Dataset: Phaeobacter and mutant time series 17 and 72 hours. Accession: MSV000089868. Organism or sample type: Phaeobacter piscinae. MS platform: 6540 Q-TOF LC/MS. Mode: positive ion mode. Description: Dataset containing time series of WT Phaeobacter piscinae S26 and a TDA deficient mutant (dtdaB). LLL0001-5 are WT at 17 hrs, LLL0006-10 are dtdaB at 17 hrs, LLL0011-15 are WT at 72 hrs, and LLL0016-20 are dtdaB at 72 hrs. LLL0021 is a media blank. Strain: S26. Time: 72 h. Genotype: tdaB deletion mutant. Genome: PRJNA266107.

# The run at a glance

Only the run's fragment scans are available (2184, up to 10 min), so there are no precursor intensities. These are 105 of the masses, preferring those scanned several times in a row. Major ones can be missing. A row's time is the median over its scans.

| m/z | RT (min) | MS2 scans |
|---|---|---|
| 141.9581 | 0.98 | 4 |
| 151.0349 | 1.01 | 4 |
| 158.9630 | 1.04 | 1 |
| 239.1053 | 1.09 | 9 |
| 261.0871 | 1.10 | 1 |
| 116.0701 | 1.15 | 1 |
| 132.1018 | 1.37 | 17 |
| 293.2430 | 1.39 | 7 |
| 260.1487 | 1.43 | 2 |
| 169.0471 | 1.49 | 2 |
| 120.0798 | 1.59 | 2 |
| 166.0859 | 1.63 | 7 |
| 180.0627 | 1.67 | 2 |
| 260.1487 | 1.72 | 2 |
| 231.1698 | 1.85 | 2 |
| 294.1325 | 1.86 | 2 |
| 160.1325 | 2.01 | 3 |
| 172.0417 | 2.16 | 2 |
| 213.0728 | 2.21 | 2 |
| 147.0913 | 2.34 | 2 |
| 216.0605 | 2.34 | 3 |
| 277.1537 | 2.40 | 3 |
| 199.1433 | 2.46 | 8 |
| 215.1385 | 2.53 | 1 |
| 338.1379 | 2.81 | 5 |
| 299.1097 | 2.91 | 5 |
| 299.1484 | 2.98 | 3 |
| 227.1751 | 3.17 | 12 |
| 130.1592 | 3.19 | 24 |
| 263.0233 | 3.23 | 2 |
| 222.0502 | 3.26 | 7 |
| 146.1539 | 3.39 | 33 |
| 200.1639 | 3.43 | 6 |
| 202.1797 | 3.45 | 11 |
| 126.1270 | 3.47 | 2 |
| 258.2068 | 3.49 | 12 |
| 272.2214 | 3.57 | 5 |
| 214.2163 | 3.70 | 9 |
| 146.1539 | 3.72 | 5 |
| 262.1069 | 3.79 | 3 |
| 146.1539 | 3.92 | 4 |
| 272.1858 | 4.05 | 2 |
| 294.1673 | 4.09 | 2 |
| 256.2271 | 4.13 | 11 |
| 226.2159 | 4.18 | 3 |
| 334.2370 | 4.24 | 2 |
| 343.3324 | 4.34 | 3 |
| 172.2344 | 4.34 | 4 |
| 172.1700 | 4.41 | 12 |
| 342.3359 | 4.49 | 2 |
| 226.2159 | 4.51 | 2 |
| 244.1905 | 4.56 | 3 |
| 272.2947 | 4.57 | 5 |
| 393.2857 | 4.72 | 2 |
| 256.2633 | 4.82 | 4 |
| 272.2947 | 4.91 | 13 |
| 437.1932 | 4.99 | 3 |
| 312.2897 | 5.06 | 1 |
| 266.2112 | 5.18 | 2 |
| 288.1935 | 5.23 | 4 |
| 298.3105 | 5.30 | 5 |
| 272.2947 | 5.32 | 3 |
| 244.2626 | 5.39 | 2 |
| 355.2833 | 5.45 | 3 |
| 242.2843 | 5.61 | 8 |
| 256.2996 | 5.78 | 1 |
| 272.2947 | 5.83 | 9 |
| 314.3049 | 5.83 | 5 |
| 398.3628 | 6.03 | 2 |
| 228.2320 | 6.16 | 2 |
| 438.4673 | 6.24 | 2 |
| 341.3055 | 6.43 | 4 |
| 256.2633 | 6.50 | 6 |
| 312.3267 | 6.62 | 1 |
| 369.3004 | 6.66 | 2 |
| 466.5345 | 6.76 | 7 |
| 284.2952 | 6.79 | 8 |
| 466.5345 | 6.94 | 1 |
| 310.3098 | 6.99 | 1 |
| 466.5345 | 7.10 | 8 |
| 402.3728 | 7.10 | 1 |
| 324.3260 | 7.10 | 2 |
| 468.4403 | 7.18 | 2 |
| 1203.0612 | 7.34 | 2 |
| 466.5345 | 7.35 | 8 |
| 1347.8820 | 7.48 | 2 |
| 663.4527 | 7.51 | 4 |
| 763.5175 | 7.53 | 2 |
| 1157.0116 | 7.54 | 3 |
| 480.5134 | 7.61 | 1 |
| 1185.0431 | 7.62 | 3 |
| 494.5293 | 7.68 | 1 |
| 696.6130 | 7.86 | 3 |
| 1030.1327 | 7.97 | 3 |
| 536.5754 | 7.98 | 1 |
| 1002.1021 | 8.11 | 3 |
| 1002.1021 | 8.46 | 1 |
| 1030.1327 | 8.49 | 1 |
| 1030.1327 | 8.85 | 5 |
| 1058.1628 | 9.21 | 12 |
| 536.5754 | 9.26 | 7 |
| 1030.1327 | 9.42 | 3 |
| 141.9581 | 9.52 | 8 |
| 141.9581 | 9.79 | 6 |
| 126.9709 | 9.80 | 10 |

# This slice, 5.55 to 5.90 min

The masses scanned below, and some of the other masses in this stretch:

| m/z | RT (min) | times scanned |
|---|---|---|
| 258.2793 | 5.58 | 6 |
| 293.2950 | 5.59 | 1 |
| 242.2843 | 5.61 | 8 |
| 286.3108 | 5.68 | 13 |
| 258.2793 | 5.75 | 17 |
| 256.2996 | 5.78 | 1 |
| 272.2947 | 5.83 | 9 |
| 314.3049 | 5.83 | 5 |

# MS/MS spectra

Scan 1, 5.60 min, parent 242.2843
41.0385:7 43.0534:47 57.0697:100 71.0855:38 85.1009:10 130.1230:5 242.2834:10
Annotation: The ion is C16H36N+. Likely class: Organonitrogen compounds.
Peak assignments: m/z 41.0385 C3H5+; m/z 43.0534 C3H7+; m/z 57.0697 C4H9+; m/z 71.0855 C5H11+; m/z 85.1009 C6H13+; m/z 242.2834 precursor

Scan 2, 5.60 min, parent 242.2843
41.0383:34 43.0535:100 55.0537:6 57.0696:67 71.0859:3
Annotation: The ion is C16H36N+. Likely class: Organonitrogen compounds.
Peak assignments: m/z 41.0383 C3H5+; m/z 43.0535 C3H7+; m/z 55.0537 C4H7+; m/z 57.0696 C4H9+

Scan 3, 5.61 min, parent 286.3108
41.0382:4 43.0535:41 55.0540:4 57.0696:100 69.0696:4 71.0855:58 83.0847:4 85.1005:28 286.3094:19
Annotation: The ion is C18H40NO+.
Peak assignments: m/z 43.0535 C3H7+; m/z 57.0696 C4H9+; m/z 71.0855 C5H11+; m/z 83.0847 C6H11+; m/z 85.1005 C6H13+; m/z 286.3094 precursor

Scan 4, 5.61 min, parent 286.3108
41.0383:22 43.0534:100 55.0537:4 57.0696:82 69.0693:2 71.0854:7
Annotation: The ion is C18H40NO+.
Peak assignments: m/z 41.0383 C3H5+; m/z 43.0534 C3H7+; m/z 57.0696 C4H9+; m/z 71.0854 C5H11+

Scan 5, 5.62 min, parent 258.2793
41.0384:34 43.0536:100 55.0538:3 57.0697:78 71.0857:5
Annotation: The ion is C16H36NO+.
Peak assignments: m/z 41.0384 C3H5+; m/z 43.0536 C3H7+; m/z 57.0697 C4H9+; m/z 71.0857 C5H11+

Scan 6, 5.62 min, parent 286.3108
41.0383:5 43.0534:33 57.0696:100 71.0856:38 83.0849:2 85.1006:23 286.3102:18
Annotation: The ion is C18H40NO+.
Peak assignments: m/z 41.0383 C3H5+; m/z 43.0534 C3H7+; m/z 57.0696 C4H9+; m/z 71.0856 C5H11+; m/z 85.1006 C6H13+; m/z 286.3102 precursor

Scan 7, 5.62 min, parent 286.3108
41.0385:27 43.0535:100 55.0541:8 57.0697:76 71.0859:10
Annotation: The ion is C18H40NO+.
Peak assignments: m/z 41.0385 C3H5+; m/z 43.0535 C3H7+; m/z 55.0541 C4H7+; m/z 57.0697 C4H9+; m/z 71.0859 C5H11+

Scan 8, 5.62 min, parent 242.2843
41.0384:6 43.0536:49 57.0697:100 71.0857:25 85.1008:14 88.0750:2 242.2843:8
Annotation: The ion is C16H36N+.
Peak assignments: m/z 41.0384 C3H5+; m/z 43.0536 C3H7+; m/z 57.0697 C4H9+; m/z 71.0857 C5H11+; m/z 85.1008 C6H13+; m/z 242.2843 precursor

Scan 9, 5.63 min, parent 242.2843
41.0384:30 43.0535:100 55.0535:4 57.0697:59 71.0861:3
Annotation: The ion is C16H36N+. Likely class: Organonitrogen compounds.
Peak assignments: m/z 41.0384 C3H5+; m/z 43.0535 C3H7+; m/z 55.0535 C4H7+; m/z 57.0697 C4H9+

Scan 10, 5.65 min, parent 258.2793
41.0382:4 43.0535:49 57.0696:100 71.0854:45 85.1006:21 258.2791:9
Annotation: The ion is C16H36NO+.
Peak assignments: m/z 43.0535 C3H7+; m/z 57.0696 C4H9+; m/z 71.0854 C5H11+; m/z 85.1006 C6H13+; m/z 258.2791 precursor

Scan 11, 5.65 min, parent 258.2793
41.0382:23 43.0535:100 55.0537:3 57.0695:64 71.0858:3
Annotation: The ion is C16H36NO+.
Peak assignments: m/z 41.0382 C3H5+; m/z 43.0535 C3H7+; m/z 57.0695 C4H9+

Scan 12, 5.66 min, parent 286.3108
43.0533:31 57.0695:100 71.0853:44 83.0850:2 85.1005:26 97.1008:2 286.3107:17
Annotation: The ion is C18H40NO+.
Peak assignments: m/z 43.0533 C3H7+; m/z 57.0695 C4H9+; m/z 71.0853 C5H11+; m/z 85.1005 C6H13+; m/z 286.3107 precursor

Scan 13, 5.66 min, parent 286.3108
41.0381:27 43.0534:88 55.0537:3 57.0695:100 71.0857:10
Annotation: The ion is C18H40NO+.
Peak assignments: m/z 41.0381 C3H5+; m/z 43.0534 C3H7+; m/z 57.0695 C4H9+; m/z 71.0857 C5H11+

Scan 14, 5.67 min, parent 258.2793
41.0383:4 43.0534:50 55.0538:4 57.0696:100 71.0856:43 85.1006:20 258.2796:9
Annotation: The ion is C16H36NO+.
Peak assignments: m/z 43.0534 C3H7+; m/z 57.0696 C4H9+; m/z 71.0856 C5H11+; m/z 85.1006 C6H13+; m/z 258.2796 precursor

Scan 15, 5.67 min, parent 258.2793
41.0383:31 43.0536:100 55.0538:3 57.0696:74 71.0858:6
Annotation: The ion is C16H36NO+.
Peak assignments: m/z 41.0383 C3H5+; m/z 43.0536 C3H7+; m/z 57.0696 C4H9+; m/z 71.0858 C5H11+

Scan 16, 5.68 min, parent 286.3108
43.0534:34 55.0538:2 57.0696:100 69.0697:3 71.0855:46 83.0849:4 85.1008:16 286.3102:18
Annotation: The ion is C18H40NO+.
Peak assignments: m/z 43.0534 C3H7+; m/z 57.0696 C4H9+; m/z 71.0855 C5H11+; m/z 83.0849 C6H11+; m/z 85.1008 C6H13+; m/z 286.3102 precursor

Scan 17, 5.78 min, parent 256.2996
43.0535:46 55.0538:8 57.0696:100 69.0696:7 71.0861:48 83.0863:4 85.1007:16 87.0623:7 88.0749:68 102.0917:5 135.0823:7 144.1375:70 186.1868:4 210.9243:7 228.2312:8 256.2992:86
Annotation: Tentative composition C17H38N+. This scan alone may not settle the call.
Peak assignments: m/z 43.0535 C3H7+; m/z 55.0538 C4H7+; m/z 57.0696 C4H9+; m/z 69.0696 C5H9+; m/z 71.0861 C5H11+; m/z 85.1007 C6H13+; m/z 256.2992 precursor

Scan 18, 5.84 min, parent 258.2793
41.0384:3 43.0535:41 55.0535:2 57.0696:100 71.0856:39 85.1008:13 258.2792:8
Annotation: The ion is C16H36NO+.
Peak assignments: m/z 43.0535 C3H7+; m/z 57.0696 C4H9+; m/z 71.0856 C5H11+; m/z 85.1008 C6H13+; m/z 258.2792 precursor

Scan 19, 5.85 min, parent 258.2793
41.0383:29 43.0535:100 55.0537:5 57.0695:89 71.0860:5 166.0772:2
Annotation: The ion is C16H36NO+.
Peak assignments: m/z 41.0383 C3H5+; m/z 43.0535 C3H7+; m/z 55.0537 C4H7+; m/z 57.0695 C4H9+; m/z 71.0860 C5H11+

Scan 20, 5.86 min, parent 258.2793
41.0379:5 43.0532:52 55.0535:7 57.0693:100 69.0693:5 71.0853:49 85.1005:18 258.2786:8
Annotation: The ion is C16H36NO+.
Peak assignments: m/z 41.0379 C3H5+; m/z 43.0532 C3H7+; m/z 55.0535 C4H7+; m/z 57.0693 C4H9+; m/z 69.0693 C5H9+; m/z 71.0853 C5H11+; m/z 85.1005 C6H13+; m/z 258.2786 precursor

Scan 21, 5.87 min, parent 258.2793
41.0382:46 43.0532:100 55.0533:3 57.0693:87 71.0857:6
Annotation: The ion is C16H36NO+.
Peak assignments: m/z 41.0382 C3H5+; m/z 43.0532 C3H7+; m/z 57.0693 C4H9+; m/z 71.0857 C5H11+

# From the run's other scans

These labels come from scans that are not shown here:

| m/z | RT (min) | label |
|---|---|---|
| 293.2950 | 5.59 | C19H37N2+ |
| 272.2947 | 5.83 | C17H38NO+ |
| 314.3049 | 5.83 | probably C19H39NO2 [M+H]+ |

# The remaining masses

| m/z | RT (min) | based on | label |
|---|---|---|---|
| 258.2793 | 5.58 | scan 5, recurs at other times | C16H36NO+ (perhaps background, or a peak's tail) |
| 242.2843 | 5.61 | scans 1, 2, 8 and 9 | C16H36N+ |
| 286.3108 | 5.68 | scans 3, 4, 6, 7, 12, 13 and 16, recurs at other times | C18H40NO+ (perhaps background, or a peak's tail) |
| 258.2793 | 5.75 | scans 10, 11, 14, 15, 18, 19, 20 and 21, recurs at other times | C16H36NO+ (perhaps background, or a peak's tail) |
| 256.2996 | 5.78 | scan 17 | tentatively C17H38N+ |